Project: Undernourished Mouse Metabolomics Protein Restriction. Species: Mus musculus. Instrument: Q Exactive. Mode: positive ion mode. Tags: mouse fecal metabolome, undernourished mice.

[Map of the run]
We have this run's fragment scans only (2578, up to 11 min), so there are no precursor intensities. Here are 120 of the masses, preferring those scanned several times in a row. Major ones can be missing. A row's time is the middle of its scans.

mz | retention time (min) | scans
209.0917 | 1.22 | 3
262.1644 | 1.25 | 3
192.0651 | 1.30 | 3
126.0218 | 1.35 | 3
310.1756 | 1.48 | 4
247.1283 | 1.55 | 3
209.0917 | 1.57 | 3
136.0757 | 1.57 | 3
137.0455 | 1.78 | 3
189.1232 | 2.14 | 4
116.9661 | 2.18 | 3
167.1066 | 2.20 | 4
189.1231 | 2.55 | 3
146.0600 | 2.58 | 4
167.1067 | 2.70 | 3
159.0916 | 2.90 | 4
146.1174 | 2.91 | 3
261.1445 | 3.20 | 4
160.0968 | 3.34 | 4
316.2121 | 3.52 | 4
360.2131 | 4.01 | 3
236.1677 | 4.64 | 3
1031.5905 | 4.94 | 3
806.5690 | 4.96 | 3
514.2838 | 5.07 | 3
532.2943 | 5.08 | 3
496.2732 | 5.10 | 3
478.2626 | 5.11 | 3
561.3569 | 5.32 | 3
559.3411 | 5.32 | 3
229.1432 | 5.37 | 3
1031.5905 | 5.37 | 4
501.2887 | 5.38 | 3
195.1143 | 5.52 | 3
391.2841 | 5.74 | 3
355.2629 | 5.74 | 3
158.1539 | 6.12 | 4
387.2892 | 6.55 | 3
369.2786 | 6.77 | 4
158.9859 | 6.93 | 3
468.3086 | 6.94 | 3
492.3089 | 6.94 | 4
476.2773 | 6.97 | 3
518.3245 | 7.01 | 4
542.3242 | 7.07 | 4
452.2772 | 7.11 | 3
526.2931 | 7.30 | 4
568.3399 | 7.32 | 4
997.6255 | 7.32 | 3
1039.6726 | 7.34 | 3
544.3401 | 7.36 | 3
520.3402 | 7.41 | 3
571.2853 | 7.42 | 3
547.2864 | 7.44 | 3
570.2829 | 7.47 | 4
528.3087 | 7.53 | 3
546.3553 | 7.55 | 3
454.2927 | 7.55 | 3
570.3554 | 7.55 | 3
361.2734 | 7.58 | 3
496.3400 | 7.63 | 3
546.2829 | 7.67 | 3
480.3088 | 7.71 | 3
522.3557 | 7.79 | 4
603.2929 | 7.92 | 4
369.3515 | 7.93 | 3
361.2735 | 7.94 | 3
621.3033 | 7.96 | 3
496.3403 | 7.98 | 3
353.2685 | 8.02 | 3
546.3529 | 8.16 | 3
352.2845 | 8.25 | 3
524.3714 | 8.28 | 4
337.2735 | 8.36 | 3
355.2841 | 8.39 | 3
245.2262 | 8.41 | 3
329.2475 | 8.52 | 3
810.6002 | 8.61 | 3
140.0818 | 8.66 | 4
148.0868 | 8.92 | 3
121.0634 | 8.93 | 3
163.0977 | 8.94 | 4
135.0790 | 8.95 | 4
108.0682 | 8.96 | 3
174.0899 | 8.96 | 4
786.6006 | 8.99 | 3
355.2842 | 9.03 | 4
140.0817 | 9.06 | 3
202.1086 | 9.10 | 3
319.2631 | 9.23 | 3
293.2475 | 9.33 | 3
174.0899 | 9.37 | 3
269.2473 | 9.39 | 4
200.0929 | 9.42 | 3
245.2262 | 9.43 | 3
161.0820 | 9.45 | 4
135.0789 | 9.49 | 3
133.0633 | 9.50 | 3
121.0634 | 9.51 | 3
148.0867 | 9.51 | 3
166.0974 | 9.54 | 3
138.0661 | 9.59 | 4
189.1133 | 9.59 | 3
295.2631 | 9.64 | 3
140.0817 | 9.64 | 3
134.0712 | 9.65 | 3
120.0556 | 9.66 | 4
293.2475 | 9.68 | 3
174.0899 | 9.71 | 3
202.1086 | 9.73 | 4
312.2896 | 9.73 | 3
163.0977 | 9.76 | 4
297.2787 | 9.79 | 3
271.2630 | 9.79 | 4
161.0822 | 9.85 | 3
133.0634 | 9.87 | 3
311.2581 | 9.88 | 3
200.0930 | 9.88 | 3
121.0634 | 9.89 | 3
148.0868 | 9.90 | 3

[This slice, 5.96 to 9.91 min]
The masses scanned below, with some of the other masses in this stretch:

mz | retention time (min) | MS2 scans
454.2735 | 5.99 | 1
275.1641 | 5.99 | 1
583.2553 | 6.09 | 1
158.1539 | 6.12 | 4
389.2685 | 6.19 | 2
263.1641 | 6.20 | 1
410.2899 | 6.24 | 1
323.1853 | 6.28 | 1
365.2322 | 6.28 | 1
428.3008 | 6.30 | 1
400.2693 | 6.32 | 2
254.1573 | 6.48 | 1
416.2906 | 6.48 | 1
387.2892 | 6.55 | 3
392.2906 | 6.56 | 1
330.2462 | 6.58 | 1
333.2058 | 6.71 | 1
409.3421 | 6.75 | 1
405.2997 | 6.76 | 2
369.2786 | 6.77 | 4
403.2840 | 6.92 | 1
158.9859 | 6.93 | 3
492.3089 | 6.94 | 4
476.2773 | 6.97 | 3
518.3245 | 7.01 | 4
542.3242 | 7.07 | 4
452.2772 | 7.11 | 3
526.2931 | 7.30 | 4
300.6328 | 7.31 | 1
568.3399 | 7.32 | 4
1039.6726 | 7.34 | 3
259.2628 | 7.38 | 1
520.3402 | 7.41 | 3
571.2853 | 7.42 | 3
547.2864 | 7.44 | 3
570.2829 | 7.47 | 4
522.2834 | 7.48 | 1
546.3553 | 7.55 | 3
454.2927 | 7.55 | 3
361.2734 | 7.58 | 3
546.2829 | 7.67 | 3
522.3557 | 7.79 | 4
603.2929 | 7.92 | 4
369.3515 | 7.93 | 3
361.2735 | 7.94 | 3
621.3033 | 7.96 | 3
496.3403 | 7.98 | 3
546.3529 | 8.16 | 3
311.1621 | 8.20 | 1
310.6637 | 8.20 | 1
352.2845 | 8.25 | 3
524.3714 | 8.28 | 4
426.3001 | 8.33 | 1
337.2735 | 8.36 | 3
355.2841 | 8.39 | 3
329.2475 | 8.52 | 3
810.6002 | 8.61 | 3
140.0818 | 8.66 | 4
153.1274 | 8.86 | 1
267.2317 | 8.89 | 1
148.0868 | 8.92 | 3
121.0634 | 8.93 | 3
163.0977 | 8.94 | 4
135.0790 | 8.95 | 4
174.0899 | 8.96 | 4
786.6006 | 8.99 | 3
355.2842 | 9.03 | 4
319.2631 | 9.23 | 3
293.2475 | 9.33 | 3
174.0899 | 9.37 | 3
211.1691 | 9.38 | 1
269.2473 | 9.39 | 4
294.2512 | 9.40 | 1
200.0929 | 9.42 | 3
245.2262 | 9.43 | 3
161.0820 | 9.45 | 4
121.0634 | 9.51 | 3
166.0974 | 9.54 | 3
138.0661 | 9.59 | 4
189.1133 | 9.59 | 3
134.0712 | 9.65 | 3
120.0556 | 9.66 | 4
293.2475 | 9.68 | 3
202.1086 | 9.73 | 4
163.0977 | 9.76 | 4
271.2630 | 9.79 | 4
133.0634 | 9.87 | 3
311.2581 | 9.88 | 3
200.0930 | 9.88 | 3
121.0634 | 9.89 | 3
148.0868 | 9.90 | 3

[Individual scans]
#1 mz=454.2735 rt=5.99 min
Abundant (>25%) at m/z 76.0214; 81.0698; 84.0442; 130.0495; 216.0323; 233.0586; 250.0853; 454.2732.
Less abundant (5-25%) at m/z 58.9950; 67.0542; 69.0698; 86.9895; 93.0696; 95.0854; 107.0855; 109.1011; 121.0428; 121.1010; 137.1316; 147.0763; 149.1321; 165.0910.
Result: C23H40N3O4S+; most likely C23H39N3O4S as [M+H]+. No structure assigned. Likely class: Carboxylic acids and derivatives.
Assigned peaks:
- m/z 454.2732 C23H40N3O4S+ (precursor)
- m/z 250.0853 C8H16N3O4S+
- m/z 216.0323 C8H10NO4S+
- m/z 165.0910 C10H13O2+
- m/z 149.1321 C11H17+
- m/z 147.0763 C5H11N2O3+
- m/z 137.1316 C10H17+
- m/z 130.0495 C5H8NO3+
- m/z 121.1010 C9H13+
- m/z 121.0428 C3H9N2OS+
- m/z 109.1011 C8H13+
- m/z 107.0855 C8H11+
- m/z 95.0854 C7H11+
- m/z 93.0696 C7H9+
- m/z 86.9895 C3H3OS+
- m/z 84.0442 C4H6NO+
- m/z 81.0698 C6H9+
- m/z 76.0214 C2H6NS+
- m/z 69.0698 C5H9+
- m/z 67.0542 C5H7+
- m/z 58.9950 C2H3S+
Ranked candidates for C23H39N3O4S [M+H]+:
- CC(C)=CCCC(C)=CCCC(C)=CCSCC(N)C(=O)NC(CCC(N)=O)C(=O)O (in silico) 0.20
- other 0.80

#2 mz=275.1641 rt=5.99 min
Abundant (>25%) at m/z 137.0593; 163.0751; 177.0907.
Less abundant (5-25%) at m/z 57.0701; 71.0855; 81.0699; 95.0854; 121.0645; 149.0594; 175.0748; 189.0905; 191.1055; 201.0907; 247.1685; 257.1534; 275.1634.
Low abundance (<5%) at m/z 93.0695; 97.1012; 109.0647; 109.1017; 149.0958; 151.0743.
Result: Ion formula C17H23O3+; adduct and structure open.
Assigned peaks:
- m/z 275.1634 C17H23O3+ (precursor)
- m/z 257.1534 C17H21O2+
- m/z 247.1685 C16H23O2+
- m/z 201.0907 C13H13O2+
- m/z 191.1055 C12H15O2+
- m/z 189.0905 C12H13O2+
- m/z 177.0907 C11H13O2+
- m/z 175.0748 C11H11O2+
- m/z 163.0751 C10H11O2+
- m/z 149.0594 C9H9O2+
- m/z 137.0593 C8H9O2+
- m/z 121.0645 C8H9O+
- m/z 109.0647 C7H9O+
- m/z 95.0854 C7H11+
- m/z 81.0699 C6H9+
- m/z 71.0855 C5H11+
- m/z 57.0701 C4H9+

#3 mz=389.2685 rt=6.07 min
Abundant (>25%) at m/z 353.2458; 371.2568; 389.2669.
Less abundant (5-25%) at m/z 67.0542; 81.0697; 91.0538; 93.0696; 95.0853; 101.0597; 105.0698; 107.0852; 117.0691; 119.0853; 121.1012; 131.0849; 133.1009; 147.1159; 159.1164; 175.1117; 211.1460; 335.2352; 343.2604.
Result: Level 3: related to the [M+H-H2O]+ ion of cholic acid, CC(CCC(=O)O)C1CCC2C3C(O)CC4CC(O)CCC4(C)C3CC(O)C12C, with -H2 (-2.0157 Da). (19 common, 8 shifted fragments) That gives C24H37O4+. The scaffold is a hypothesis.
Assigned peaks:
- m/z 389.2669 C24H37O4+ (precursor)
- m/z 371.2568 C24H35O3+
- m/z 353.2458 C24H33O2+
- m/z 335.2352 C24H31O+
- m/z 159.1164 C12H15+
- m/z 147.1159 C11H15+
- m/z 133.1009 C10H13+
- m/z 131.0849 C10H11+
- m/z 121.1012 C9H13+
- m/z 119.0853 C9H11+
- m/z 117.0691 C9H9+
- m/z 107.0852 C8H11+
- m/z 105.0698 C8H9+
- m/z 101.0597 C5H9O2+
- m/z 95.0853 C7H11+
- m/z 93.0696 C7H9+
- m/z 91.0538 C7H7+
- m/z 81.0697 C6H9+
- m/z 67.0542 C5H7+

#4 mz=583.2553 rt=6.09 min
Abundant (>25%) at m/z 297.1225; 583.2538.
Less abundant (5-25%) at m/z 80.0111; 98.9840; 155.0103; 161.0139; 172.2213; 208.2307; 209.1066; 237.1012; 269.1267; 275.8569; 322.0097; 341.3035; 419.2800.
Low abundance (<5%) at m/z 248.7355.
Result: C33H35N4O6+; most likely C33H34N4O6 as [M+H]+. No structure assigned.
Assigned peaks:
- m/z 583.2538 C33H35N4O6+ (precursor)
- m/z 297.1225 C17H17N2O3+
- m/z 237.1012 C15H13N2O+
- m/z 209.1066 C14H13N2+

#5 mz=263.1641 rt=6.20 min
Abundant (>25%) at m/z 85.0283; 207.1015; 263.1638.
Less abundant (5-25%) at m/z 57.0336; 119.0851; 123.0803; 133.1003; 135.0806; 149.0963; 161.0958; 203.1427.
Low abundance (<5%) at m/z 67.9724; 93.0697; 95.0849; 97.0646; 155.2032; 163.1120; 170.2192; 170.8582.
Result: Ion formula C16H23O3+; adduct and structure open. Likely class: Prenol lipids.
Assigned peaks:
- m/z 263.1638 C16H23O3+ (precursor)
- m/z 207.1015 C12H15O3+
- m/z 203.1427 C14H19O+
- m/z 163.1120 C11H15O+
- m/z 161.0958 C11H13O+
- m/z 149.0963 C10H13O+
- m/z 135.0806 C9H11O+
- m/z 133.1003 C10H13+
- m/z 123.0803 C8H11O+
- m/z 119.0851 C9H11+
- m/z 97.0646 C6H9O+
- m/z 95.0849 C7H11+
- m/z 93.0697 C7H9+
- m/z 85.0283 C4H5O2+
- m/z 57.0336 C3H5O+

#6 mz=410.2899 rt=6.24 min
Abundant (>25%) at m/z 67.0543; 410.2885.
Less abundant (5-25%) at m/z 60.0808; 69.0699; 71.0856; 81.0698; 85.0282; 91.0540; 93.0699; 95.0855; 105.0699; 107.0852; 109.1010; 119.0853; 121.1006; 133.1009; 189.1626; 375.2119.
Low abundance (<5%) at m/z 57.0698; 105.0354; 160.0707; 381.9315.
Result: Fragments are those of a acylcarnitine. Mass fits CAR 16:3;O, C23H39NO5, as [M+H]+. Only the carbons, unsaturation and extra oxygens of the chain are known.
Assigned peaks:
- m/z 410.2885 C23H40NO5+ (precursor)
- m/z 189.1626 C14H21+
- m/z 133.1009 C10H13+
- m/z 121.1006 C9H13+
- m/z 119.0853 C9H11+
- m/z 109.1010 C8H13+
- m/z 107.0852 C8H11+
- m/z 105.0699 C8H9+
- m/z 95.0855 C7H11+
- m/z 93.0699 C7H9+
- m/z 91.0540 C7H7+
- m/z 85.0282 C4H5O2+
- m/z 81.0698 C6H9+
- m/z 71.0856 C5H11+
- m/z 69.0699 C5H9+
- m/z 67.0543 C5H7+
- m/z 60.0808 C3H10N+
- m/z 57.0698 C4H9+

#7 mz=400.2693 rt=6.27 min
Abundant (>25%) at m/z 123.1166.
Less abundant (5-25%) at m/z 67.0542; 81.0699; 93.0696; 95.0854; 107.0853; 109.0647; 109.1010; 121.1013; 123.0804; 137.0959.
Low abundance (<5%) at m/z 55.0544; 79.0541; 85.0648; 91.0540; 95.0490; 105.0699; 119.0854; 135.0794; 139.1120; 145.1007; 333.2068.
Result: C21H38NO6+; most likely C21H34O6 as [M+NH4]+. No structure assigned.
Assigned peaks:
- m/z 137.0959 C9H13O+
- m/z 123.1166 C9H15+
- m/z 123.0804 C8H11O+
- m/z 121.1013 C9H13+
- m/z 119.0854 C9H11+
- m/z 109.1010 C8H13+
- m/z 109.0647 C7H9O+
- m/z 107.0853 C8H11+
- m/z 95.0854 C7H11+
- m/z 93.0696 C7H9+
- m/z 91.0540 C7H7+
- m/z 85.0648 C5H9O+
- m/z 81.0699 C6H9+
- m/z 79.0541 C6H7+
- m/z 67.0542 C5H7+
- m/z 55.0544 C4H7+

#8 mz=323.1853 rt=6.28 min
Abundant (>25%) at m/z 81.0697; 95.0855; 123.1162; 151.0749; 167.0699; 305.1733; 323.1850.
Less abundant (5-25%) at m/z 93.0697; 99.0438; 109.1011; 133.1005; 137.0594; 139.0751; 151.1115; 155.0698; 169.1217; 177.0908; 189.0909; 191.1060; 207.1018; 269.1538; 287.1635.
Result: Ion formula C18H27O5+; adduct and structure open.
Assigned peaks:
- m/z 323.1850 C18H27O5+ (precursor)
- m/z 305.1733 C18H25O4+
- m/z 287.1635 C18H23O3+
- m/z 269.1538 C18H21O2+
- m/z 207.1018 C12H15O3+
- m/z 191.1060 C12H15O2+
- m/z 189.0909 C12H13O2+
- m/z 177.0908 C11H13O2+
- m/z 169.1217 C10H17O2+
- m/z 167.0699 C9H11O3+
- m/z 155.0698 C8H11O3+
- m/z 151.1115 C10H15O+
- m/z 151.0749 C9H11O2+
- m/z 139.0751 C8H11O2+
- m/z 137.0594 C8H9O2+
- m/z 133.1005 C10H13+
- m/z 123.1162 C9H15+
- m/z 109.1011 C8H13+
- m/z 99.0438 C5H7O2+
- m/z 95.0855 C7H11+
- m/z 93.0697 C7H9+
- m/z 81.0697 C6H9+

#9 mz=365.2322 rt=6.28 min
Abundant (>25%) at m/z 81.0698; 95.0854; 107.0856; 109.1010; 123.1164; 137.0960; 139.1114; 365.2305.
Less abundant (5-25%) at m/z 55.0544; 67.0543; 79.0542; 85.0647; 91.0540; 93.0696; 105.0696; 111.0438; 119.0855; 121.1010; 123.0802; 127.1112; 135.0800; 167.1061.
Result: Appears at about the same time as scan 7, and the two masses fit one molecule, C21H34O6, as [M+NH4]+ there and [M+H-H2O]+ here. That would make the ion C21H33O5+.
Assigned peaks:
- m/z 365.2305 C21H33O5+ (precursor)
- m/z 167.1061 C10H15O2+
- m/z 139.1114 C9H15O+
- m/z 137.0960 C9H13O+
- m/z 135.0800 C9H11O+
- m/z 127.1112 C8H15O+
- m/z 123.1164 C9H15+
- m/z 123.0802 C8H11O+
- m/z 121.1010 C9H13+
- m/z 119.0855 C9H11+
- m/z 111.0438 C6H7O2+
- m/z 109.1010 C8H13+
- m/z 107.0856 C8H11+
- m/z 105.0696 C8H9+
- m/z 95.0854 C7H11+
- m/z 93.0696 C7H9+
- m/z 91.0540 C7H7+
- m/z 85.0647 C5H9O+
- m/z 81.0698 C6H9+
- m/z 79.0542 C6H7+
- m/z 67.0543 C5H7+
- m/z 55.0544 C4H7+

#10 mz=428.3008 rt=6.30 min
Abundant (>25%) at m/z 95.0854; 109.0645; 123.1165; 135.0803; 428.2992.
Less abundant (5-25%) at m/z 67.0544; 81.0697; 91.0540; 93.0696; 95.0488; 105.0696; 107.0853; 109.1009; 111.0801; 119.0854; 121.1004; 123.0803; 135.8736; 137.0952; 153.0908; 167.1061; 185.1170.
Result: Ion formula C23H42NO6+; adduct and structure open.
Assigned peaks:
- m/z 428.2992 C23H42NO6+ (precursor)
- m/z 185.1170 C10H17O3+
- m/z 167.1061 C10H15O2+
- m/z 153.0908 C9H13O2+
- m/z 137.0952 C9H13O+
- m/z 135.0803 C9H11O+
- m/z 123.1165 C9H15+
- m/z 123.0803 C8H11O+
- m/z 121.1004 C9H13+
- m/z 119.0854 C9H11+
- m/z 111.0801 C7H11O+
- m/z 109.1009 C8H13+
- m/z 109.0645 C7H9O+
- m/z 107.0853 C8H11+
- m/z 105.0696 C8H9+
- m/z 95.0854 C7H11+
- m/z 95.0488 C6H7O+
- m/z 93.0696 C7H9+
- m/z 91.0540 C7H7+
- m/z 81.0697 C6H9+
- m/z 67.0544 C5H7+

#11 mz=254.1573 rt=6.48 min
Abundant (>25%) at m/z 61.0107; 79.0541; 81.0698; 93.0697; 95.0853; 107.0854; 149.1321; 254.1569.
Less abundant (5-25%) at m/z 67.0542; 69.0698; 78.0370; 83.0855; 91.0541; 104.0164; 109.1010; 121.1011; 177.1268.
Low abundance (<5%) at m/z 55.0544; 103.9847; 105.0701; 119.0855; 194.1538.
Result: Ion formula C14H24NOS+; adduct and structure open.
Assigned peaks:
- m/z 254.1569 C14H24NOS+ (precursor)
- m/z 194.1538 C12H20NO+
- m/z 177.1268 C12H17O+
- m/z 149.1321 C11H17+
- m/z 121.1011 C9H13+
- m/z 119.0855 C9H11+
- m/z 109.1010 C8H13+
- m/z 107.0854 C8H11+
- m/z 105.0701 C8H9+
- m/z 104.0164 C3H6NOS+
- m/z 95.0853 C7H11+
- m/z 93.0697 C7H9+
- m/z 91.0541 C7H7+
- m/z 83.0855 C6H11+
- m/z 81.0698 C6H9+
- m/z 79.0541 C6H7+
- m/z 78.0370 C2H8NS+
- m/z 69.0698 C5H9+
- m/z 67.0542 C5H7+
- m/z 61.0107 C2H5S+
- m/z 55.0544 C4H7+

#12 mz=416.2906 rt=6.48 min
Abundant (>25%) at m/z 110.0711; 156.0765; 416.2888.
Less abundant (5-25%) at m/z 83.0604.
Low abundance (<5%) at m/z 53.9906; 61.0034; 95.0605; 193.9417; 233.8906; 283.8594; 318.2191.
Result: C24H38N3O3+; most likely C24H37N3O3 as [M+H]+. No structure assigned.
Assigned peaks:
- m/z 416.2888 C24H38N3O3+ (precursor)
- m/z 156.0765 C6H10N3O2+
- m/z 110.0711 C5H8N3+
- m/z 95.0605 C5H7N2+
- m/z 83.0604 C4H7N2+

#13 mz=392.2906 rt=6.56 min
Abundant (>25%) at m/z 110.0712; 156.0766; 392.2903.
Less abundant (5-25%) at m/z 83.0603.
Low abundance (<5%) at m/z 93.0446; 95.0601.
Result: C22H38N3O3+; most likely C22H37N3O3 as [M+H]+. No structure assigned. Likely class: Carboxylic acids and derivatives.
Assigned peaks:
- m/z 392.2903 C22H38N3O3+ (precursor)
- m/z 156.0766 C6H10N3O2+
- m/z 110.0712 C5H8N3+
- m/z 93.0446 C5H5N2+
- m/z 83.0603 C4H7N2+

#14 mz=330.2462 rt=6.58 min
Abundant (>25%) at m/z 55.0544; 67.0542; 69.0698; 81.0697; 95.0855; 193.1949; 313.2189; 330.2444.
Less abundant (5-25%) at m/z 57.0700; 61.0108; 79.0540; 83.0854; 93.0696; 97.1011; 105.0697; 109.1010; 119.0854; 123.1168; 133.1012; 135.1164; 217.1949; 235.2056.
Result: Formula only (level 4): C18H35NO2S, [M+H]+.
Assigned peaks:
- m/z 330.2444 C18H36NO2S+ (precursor)
- m/z 313.2189 C18H33O2S+
- m/z 235.2056 C16H27O+
- m/z 217.1949 C16H25+
- m/z 193.1949 C14H25+
- m/z 135.1164 C10H15+
- m/z 133.1012 C10H13+
- m/z 123.1168 C9H15+
- m/z 119.0854 C9H11+
- m/z 109.1010 C8H13+
- m/z 105.0697 C8H9+
- m/z 97.1011 C7H13+
- m/z 95.0855 C7H11+
- m/z 93.0696 C7H9+
- m/z 83.0854 C6H11+
- m/z 81.0697 C6H9+
- m/z 79.0540 C6H7+
- m/z 69.0698 C5H9+
- m/z 67.0542 C5H7+
- m/z 61.0108 C2H5S+
- m/z 57.0700 C4H9+
- m/z 55.0544 C4H7+

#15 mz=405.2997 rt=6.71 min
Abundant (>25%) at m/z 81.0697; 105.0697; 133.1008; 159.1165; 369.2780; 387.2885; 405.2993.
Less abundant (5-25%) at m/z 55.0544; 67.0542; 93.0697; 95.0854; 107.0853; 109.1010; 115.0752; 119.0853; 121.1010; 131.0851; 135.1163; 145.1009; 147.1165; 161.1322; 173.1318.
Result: [M+H]+ of C25H40O4; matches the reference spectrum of COC(=O)CCC(C)C1CCC2C3CC(=O)C4CC(O)CCC4(C)C3CCC12C. Isomers are not excluded.
Assigned peaks:
- m/z 405.2993 C25H41O4+ (precursor)
- m/z 387.2885 C25H39O3+
- m/z 173.1318 C13H17+
- m/z 161.1322 C12H17+
- m/z 159.1165 C12H15+
- m/z 147.1165 C11H15+
- m/z 145.1009 C11H13+
- m/z 135.1163 C10H15+
- m/z 133.1008 C10H13+
- m/z 131.0851 C10H11+
- m/z 121.1010 C9H13+
- m/z 119.0853 C9H11+
- m/z 115.0752 C6H11O2+ (*C(C)CCC(=O)OC)
- m/z 109.1010 C8H13+
- m/z 107.0853 C8H11+
- m/z 105.0697 C8H9+
- m/z 95.0854 C7H11+
- m/z 93.0697 C7H9+
- m/z 81.0697 C6H9+

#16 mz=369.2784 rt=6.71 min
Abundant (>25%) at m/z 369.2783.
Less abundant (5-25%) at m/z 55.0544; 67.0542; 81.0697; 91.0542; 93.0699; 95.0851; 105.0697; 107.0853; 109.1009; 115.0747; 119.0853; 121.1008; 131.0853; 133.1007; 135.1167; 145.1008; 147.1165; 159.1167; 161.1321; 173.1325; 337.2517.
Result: Comes out with scan 15, and the two masses fit one molecule, C25H40O4, as [M+H]+ there and [M+H-2H2O]+ here. The ion is then C25H37O2+.
Assigned peaks:
- m/z 369.2783 C25H37O2+ (precursor)
- m/z 337.2517 C24H33O+
- m/z 173.1325 C13H17+
- m/z 161.1321 C12H17+
- m/z 159.1167 C12H15+
- m/z 147.1165 C11H15+
- m/z 145.1008 C11H13+
- m/z 135.1167 C10H15+
- m/z 133.1007 C10H13+
- m/z 131.0853 C10H11+
- m/z 121.1008 C9H13+
- m/z 119.0853 C9H11+
- m/z 115.0747 C6H11O2+
- m/z 109.1009 C8H13+
- m/z 107.0853 C8H11+
- m/z 105.0697 C8H9+
- m/z 95.0851 C7H11+
- m/z 93.0699 C7H9+
- m/z 91.0542 C7H7+
- m/z 81.0697 C6H9+
- m/z 67.0542 C5H7+
- m/z 55.0544 C4H7+

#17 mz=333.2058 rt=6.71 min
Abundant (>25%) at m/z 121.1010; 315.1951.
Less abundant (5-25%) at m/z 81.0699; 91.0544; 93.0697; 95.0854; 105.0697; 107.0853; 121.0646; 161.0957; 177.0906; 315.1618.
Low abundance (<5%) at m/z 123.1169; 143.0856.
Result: C20H29O4+; most likely C20H28O4 as [M+H]+. No structure assigned.
Assigned peaks:
- m/z 315.1951 C20H27O3+
- m/z 177.0906 C11H13O2+
- m/z 161.0957 C11H13O+
- m/z 143.0856 C11H11+
- m/z 123.1169 C9H15+
- m/z 121.1010 C9H13+
- m/z 121.0646 C8H9O+
- m/z 107.0853 C8H11+
- m/z 105.0697 C8H9+
- m/z 95.0854 C7H11+
- m/z 93.0697 C7H9+
- m/z 91.0544 C7H7+
- m/z 81.0699 C6H9+

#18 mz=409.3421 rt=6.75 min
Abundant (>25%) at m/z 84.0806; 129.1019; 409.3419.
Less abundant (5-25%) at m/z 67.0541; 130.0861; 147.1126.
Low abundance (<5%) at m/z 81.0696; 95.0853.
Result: [M+H]+ of FA 18:2 amide of lysine, C24H44N2O3; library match, given at the level the spectrum supports. The chain is known only by its carbons and double bonds.
Assigned peaks:
- m/z 409.3419 C24H45N2O3+ (precursor)
- m/z 147.1126 C6H15N2O2+
- m/z 130.0861 C6H12NO2+
- m/z 129.1019 C6H13N2O+
- m/z 95.0853 C7H11+
- m/z 84.0806 C5H10N+
- m/z 81.0696 C6H9+
- m/z 67.0541 C5H7+

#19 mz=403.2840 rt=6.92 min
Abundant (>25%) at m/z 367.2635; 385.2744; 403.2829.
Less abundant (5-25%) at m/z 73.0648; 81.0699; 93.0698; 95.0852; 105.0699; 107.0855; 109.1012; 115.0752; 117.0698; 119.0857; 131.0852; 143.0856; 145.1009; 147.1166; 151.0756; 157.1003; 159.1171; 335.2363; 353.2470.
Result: Ion formula C25H39O4+; adduct and structure open.
Assigned peaks:
- m/z 403.2829 C25H39O4+ (precursor)
- m/z 367.2635 C25H35O2+
- m/z 353.2470 C24H33O2+
- m/z 335.2363 C24H31O+
- m/z 159.1171 C12H15+
- m/z 157.1003 C12H13+
- m/z 151.0756 C9H11O2+
- m/z 147.1166 C11H15+
- m/z 145.1009 C11H13+
- m/z 143.0856 C11H11+
- m/z 131.0852 C10H11+
- m/z 119.0857 C9H11+
- m/z 117.0698 C9H9+
- m/z 115.0752 C6H11O2+
- m/z 109.1012 C8H13+
- m/z 107.0855 C8H11+
- m/z 105.0699 C8H9+
- m/z 95.0852 C7H11+
- m/z 93.0698 C7H9+
- m/z 81.0699 C6H9+
- m/z 73.0648 C4H9O+

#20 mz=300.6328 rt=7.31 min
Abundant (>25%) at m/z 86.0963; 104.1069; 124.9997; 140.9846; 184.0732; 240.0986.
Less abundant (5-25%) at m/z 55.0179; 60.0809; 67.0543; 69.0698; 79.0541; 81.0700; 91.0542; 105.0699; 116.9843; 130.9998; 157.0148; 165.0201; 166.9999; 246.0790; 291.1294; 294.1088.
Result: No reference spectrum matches. No formula scored well. Low-mass fragments fit 91.0542 C7H7+, 86.0963 C5H12N+, 81.0700 C6H9+, 79.0541 C6H7+, 69.0698 C5H9+, 67.0543 C5H7+, 60.0809 C3H10N+, 55.0179 C3H3O+.

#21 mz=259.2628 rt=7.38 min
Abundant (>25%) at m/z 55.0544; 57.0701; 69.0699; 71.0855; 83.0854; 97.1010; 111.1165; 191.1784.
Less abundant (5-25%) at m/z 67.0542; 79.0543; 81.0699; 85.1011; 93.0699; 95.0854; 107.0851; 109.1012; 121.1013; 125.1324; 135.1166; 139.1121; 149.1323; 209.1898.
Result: C16H35O2+; most likely C16H34O2 as [M+H]+. No structure assigned.
Assigned peaks:
- m/z 125.1324 C9H17+
- m/z 111.1165 C8H15+
- m/z 109.1012 C8H13+
- m/z 97.1010 C7H13+
- m/z 95.0854 C7H11+
- m/z 85.1011 C6H13+
- m/z 83.0854 C6H11+
- m/z 81.0699 C6H9+
- m/z 71.0855 C5H11+
- m/z 69.0699 C5H9+
- m/z 67.0542 C5H7+
- m/z 57.0701 C4H9+
- m/z 55.0544 C4H7+

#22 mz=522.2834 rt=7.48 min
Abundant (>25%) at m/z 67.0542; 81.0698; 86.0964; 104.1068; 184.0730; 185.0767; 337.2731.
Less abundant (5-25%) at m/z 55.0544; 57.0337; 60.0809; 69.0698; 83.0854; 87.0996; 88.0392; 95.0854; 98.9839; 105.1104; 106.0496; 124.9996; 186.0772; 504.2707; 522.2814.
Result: A weak lead: LPS 18:2, C24H44NO9P, [M+H]+.
Assigned peaks:
- m/z 522.2814 C24H45NO9P+ (precursor)
- m/z 504.2707 C24H43NO8P+
- m/z 337.2731 C21H37O3+
- m/z 184.0730 C5H15NO4P+
- m/z 124.9996 C2H6O4P+
- m/z 106.0496 C3H8NO3+
- m/z 104.1068 C5H14NO+
- m/z 98.9839 H4O4P+
- m/z 95.0854 C7H11+
- m/z 88.0392 C3H6NO2+
- m/z 86.0964 C5H12N+
- m/z 83.0854 C6H11+
- m/z 81.0698 C6H9+
- m/z 69.0698 C5H9+
- m/z 67.0542 C5H7+
- m/z 60.0809 C3H10N+
- m/z 57.0337 C3H5O+
- m/z 55.0544 C4H7+

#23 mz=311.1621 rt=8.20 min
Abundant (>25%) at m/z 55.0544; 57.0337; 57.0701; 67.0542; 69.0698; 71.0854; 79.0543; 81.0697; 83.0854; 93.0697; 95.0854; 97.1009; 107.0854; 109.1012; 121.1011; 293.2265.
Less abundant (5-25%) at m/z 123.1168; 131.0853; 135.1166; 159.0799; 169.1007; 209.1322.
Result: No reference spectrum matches. Formula candidates: C13H28O6P+, score 0.30. Low-mass fragments fit 169.1007 C13H13+, 135.1166 C10H15+, 131.0853 C10H11+, 123.1168 C9H15+, 121.1011 C9H13+, 109.1012 C8H13+, 107.0854 C8H11+, 97.1009 C7H13+, 95.0854 C7H11+, 93.0697 C7H9+, 83.0854 C6H11+, 81.0697 C6H9+, 79.0543 C6H7+, 71.0854 C5H11+, 69.0698 C5H9+, 67.0542 C5H7+, 57.0701 C4H9+, 57.0337 C3H5O+, 55.0544 C4H7+.

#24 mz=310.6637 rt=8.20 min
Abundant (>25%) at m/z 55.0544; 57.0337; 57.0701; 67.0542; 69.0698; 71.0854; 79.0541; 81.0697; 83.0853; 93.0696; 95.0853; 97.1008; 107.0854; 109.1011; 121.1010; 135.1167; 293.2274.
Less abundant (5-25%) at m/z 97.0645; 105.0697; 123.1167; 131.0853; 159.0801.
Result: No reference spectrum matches. No formula scored well. Low-mass fragments fit 109.1011 C8H13+, 107.0854 C8H11+, 105.0697 C8H9+, 97.1008 C7H13+, 97.0645 C6H9O+, 95.0853 C7H11+, 93.0696 C7H9+, 83.0853 C6H11+, 81.0697 C6H9+, 79.0541 C6H7+, 71.0854 C5H11+, 69.0698 C5H9+, 67.0542 C5H7+, 57.0701 C4H9+, 57.0337 C3H5O+, 55.0544 C4H7+.

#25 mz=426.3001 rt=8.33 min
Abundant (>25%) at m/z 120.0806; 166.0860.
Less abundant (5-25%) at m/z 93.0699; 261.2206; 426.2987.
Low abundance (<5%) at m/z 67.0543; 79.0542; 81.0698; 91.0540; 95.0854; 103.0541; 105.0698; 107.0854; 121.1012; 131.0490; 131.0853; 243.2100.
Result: C27H40NO3+; most likely C27H39NO3 as [M+H]+. No structure assigned.
Assigned peaks:
- m/z 426.2987 C27H40NO3+ (precursor)
- m/z 261.2206 C18H29O+
- m/z 243.2100 C18H27+
- m/z 166.0860 C9H12NO2+
- m/z 120.0806 C8H10N+
- m/z 95.0854 C7H11+
- m/z 93.0699 C7H9+
- m/z 81.0698 C6H9+
- m/z 79.0542 C6H7+
- m/z 67.0543 C5H7+

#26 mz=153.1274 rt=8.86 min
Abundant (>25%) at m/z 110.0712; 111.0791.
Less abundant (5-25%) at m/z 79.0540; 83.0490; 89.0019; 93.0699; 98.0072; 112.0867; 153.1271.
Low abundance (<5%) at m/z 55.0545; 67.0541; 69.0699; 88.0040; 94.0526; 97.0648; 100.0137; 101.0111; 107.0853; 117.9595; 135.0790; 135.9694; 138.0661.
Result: Ion formula C10H17O+; adduct and structure open.

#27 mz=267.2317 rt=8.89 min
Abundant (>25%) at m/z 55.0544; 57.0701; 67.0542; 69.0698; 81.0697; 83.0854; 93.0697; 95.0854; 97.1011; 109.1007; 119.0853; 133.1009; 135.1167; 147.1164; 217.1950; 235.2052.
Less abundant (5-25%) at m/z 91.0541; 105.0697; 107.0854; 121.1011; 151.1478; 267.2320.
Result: Ion formula C17H31O2+; adduct and structure open.
Assigned peaks:
- m/z 267.2320 C17H31O2+ (precursor)
- m/z 235.2052 C16H27O+
- m/z 217.1950 C16H25+
- m/z 151.1478 C11H19+
- m/z 135.1167 C10H15+
- m/z 133.1009 C10H13+
- m/z 121.1011 C9H13+
- m/z 119.0853 C9H11+
- m/z 109.1007 C8H13+
- m/z 107.0854 C8H11+
- m/z 105.0697 C8H9+
- m/z 97.1011 C7H13+
- m/z 95.0854 C7H11+
- m/z 93.0697 C7H9+
- m/z 91.0541 C7H7+
- m/z 83.0854 C6H11+
- m/z 81.0697 C6H9+
- m/z 69.0698 C5H9+
- m/z 67.0542 C5H7+
- m/z 57.0701 C4H9+
- m/z 55.0544 C4H7+

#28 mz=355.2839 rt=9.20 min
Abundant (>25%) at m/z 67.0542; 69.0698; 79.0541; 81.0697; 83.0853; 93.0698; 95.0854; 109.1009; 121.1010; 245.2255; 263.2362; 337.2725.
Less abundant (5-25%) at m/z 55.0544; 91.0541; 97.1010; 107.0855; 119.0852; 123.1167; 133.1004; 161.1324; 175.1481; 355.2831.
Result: C21H39O4+; most likely C21H38O4 as [M+H]+. No structure assigned.
Assigned peaks:
- m/z 355.2831 C21H39O4+ (precursor)
- m/z 337.2725 C21H37O3+
- m/z 263.2362 C18H31O+
- m/z 245.2255 C18H29+
- m/z 175.1481 C13H19+
- m/z 161.1324 C12H17+
- m/z 133.1004 C10H13+
- m/z 123.1167 C9H15+
- m/z 121.1010 C9H13+
- m/z 119.0852 C9H11+
- m/z 109.1009 C8H13+
- m/z 107.0855 C8H11+
- m/z 97.1010 C7H13+
- m/z 95.0854 C7H11+
- m/z 93.0698 C7H9+
- m/z 91.0541 C7H7+
- m/z 83.0853 C6H11+
- m/z 81.0697 C6H9+
- m/z 79.0541 C6H7+
- m/z 69.0698 C5H9+
- m/z 67.0542 C5H7+
- m/z 55.0544 C4H7+

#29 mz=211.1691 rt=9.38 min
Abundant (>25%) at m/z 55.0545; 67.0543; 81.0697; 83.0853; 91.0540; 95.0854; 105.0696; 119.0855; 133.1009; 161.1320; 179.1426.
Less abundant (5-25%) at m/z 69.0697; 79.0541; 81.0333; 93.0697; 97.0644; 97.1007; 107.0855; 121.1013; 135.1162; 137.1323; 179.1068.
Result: A weak lead: FA 12:2 methyl ester, C13H22O2, [M+H]+.
Assigned peaks:
- m/z 179.1426 C12H19O+
- m/z 161.1320 C12H17+
- m/z 137.1323 C10H17+
- m/z 135.1162 C10H15+
- m/z 133.1009 C10H13+
- m/z 121.1013 C9H13+
- m/z 107.0855 C8H11+
- m/z 105.0696 C8H9+
- m/z 97.1007 C7H13+
- m/z 97.0644 C6H9O+
- m/z 95.0854 C7H11+
- m/z 93.0697 C7H9+
- m/z 91.0540 C7H7+
- m/z 83.0853 C6H11+
- m/z 81.0697 C6H9+
- m/z 81.0333 C5H5O+
- m/z 79.0541 C6H7+
- m/z 69.0697 C5H9+
- m/z 67.0543 C5H7+
- m/z 55.0545 C4H7+

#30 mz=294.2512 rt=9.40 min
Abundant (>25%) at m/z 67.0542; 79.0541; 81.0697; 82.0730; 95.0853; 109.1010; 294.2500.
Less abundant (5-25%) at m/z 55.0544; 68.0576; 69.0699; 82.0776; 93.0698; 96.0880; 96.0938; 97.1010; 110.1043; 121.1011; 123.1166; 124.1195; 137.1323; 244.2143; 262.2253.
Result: A weak lead: FA 18:3 methyl ester, C19H32O2, [M+H]+. The selected precursor is its M+1 isotope peak.

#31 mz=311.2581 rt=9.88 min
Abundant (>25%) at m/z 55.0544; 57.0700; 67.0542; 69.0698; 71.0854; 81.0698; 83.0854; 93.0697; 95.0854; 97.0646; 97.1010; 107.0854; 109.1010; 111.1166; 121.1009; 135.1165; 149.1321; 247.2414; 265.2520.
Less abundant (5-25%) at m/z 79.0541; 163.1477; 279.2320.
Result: A weak lead: MG 16:1, C19H36O4, [M+H-H2O]+.
Assigned peaks:
- m/z 279.2320 C18H31O2+
- m/z 265.2520 C18H33O+
- m/z 247.2414 C18H31+
- m/z 163.1477 C12H19+
- m/z 149.1321 C11H17+
- m/z 135.1165 C10H15+
- m/z 121.1009 C9H13+
- m/z 111.1166 C8H15+
- m/z 109.1010 C8H13+
- m/z 107.0854 C8H11+
- m/z 97.1010 C7H13+
- m/z 97.0646 C6H9O+
- m/z 95.0854 C7H11+
- m/z 93.0697 C7H9+
- m/z 83.0854 C6H11+
- m/z 81.0698 C6H9+
- m/z 79.0541 C6H7+
- m/z 71.0854 C5H11+
- m/z 69.0698 C5H9+
- m/z 67.0542 C5H7+
- m/z 57.0700 C4H9+
- m/z 55.0544 C4H7+

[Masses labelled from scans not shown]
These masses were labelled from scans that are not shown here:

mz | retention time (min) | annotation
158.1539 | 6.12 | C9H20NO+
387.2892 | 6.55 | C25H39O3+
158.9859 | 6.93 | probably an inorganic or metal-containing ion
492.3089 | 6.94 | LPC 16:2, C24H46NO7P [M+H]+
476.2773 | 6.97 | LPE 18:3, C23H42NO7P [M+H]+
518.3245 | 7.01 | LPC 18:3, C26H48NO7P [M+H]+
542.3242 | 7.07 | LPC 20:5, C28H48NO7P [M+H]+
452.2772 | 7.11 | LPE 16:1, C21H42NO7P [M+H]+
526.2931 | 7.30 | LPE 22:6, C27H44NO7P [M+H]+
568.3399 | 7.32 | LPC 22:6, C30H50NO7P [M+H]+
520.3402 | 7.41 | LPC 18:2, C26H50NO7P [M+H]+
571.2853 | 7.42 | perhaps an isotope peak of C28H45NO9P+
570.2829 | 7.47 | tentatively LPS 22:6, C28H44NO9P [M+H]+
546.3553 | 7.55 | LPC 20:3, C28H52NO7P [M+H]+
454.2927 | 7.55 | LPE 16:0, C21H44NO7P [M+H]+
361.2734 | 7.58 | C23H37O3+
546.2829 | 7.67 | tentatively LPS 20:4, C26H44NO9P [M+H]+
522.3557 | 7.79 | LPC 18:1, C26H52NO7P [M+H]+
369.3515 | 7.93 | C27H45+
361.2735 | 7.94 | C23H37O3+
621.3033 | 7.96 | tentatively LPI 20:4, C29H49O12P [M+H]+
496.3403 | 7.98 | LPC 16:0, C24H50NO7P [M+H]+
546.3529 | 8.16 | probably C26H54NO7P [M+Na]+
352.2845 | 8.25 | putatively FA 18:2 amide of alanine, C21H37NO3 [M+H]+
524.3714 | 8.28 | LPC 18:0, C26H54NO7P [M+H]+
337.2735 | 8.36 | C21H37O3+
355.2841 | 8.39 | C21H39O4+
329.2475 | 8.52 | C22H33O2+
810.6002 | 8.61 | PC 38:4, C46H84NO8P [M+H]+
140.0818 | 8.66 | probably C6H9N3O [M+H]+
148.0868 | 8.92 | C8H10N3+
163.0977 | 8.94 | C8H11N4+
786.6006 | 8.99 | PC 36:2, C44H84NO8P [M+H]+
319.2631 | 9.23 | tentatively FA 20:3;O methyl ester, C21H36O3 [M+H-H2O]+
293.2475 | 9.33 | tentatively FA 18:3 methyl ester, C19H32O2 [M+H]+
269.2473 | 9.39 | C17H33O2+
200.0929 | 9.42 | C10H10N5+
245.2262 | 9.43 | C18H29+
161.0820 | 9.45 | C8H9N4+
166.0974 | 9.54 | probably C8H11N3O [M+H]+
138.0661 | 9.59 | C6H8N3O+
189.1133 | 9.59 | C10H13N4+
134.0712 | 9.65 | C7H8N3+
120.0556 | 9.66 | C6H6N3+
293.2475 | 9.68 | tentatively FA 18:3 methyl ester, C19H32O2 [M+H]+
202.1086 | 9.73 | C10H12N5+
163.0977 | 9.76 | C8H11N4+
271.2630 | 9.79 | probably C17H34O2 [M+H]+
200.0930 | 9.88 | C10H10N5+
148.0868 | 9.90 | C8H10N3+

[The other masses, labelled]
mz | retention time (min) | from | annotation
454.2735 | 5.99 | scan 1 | probably C23H39N3O4S [M+H]+
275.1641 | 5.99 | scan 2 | C17H23O3+
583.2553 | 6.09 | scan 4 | probably C33H34N4O6 [M+H]+
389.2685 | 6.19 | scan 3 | C24H37O4+
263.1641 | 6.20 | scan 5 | C16H23O3+
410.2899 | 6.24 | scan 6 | CAR 16:3;O, C23H39NO5 [M+H]+
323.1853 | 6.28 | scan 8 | C18H27O5+
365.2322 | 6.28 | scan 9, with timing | probably [M+H-H2O]+ of the molecule that gives 400.2693 (C21H34O6)
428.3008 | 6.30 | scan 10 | C23H42NO6+
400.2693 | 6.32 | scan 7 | probably C21H34O6 [M+NH4]+
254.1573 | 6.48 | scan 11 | C14H24NOS+
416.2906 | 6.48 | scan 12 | probably C24H37N3O3 [M+H]+
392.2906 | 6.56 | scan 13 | probably C22H37N3O3 [M+H]+
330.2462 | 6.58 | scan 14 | probably C18H35NO2S [M+H]+
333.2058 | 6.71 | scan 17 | probably C20H28O4 [M+H]+
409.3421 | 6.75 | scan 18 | putatively FA 18:2 amide of lysine, C24H44N2O3 [M+H]+
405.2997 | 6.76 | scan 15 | putatively COC(=O)CCC(C)C1CCC2C3CC(=O)C4CC(O)CCC4(C)C3CCC12C, C25H40O4 [M+H]+
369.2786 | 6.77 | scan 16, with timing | probably [M+H-2H2O]+ of the molecule that gives 405.2997 (C25H40O4)
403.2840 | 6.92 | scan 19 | C25H39O4+
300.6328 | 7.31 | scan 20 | unassigned
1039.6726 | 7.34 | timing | probably [2M+H]+ of the molecule that gives 520.3402 (LPC 18:2)
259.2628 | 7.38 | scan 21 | probably C16H34O2 [M+H]+
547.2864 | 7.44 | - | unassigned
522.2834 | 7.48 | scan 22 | tentatively LPS 18:2, C24H44NO9P [M+H]+
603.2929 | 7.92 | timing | probably [M+H-H2O]+ of the molecule that gives 621.3033 (tentatively LPI 20:4)
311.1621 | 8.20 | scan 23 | unassigned
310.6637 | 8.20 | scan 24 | unassigned
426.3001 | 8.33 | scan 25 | probably C27H39NO3 [M+H]+
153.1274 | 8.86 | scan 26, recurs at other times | probably C10H17O+ (perhaps background, or a peak's tail)
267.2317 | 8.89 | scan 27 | C17H31O2+
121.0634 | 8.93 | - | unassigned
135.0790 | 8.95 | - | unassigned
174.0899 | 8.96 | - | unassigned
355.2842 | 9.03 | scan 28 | probably C21H38O4 [M+H]+
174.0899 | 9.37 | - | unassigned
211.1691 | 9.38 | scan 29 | tentatively FA 12:2 methyl ester, C13H22O2 [M+H]+
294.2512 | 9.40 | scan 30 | perhaps an isotope peak of C19H33O2+
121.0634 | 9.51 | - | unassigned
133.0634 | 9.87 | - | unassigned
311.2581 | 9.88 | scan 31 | tentatively MG 16:1, C19H36O4 [M+H-H2O]+
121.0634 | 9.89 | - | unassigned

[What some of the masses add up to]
- At 6.32 min, 2 masses probably come from one molecule, C21H34O6: 400.2693 [M+NH4]+ and 365.2322 [M+H-H2O]+.
- At 6.76 min, 2 masses probably come from one molecule, putatively COC(=O)CCC(C)C1CCC2C3CC(=O)C4CC(O)CCC4(C)C3CCC12C (C25H40O4): 405.2997 [M+H]+ and 369.2786 [M+H-2H2O]+.
- At 7.41 min, 2 masses probably come from one molecule, LPC 18:2 (C26H50NO7P): 520.3402 [M+H]+ and 1039.6726 [2M+H]+.
- At 7.96 min, 2 masses probably come from one molecule, tentatively LPI 20:4 (C29H49O12P): 621.3033 [M+H]+ and 603.2929 [M+H-H2O]+.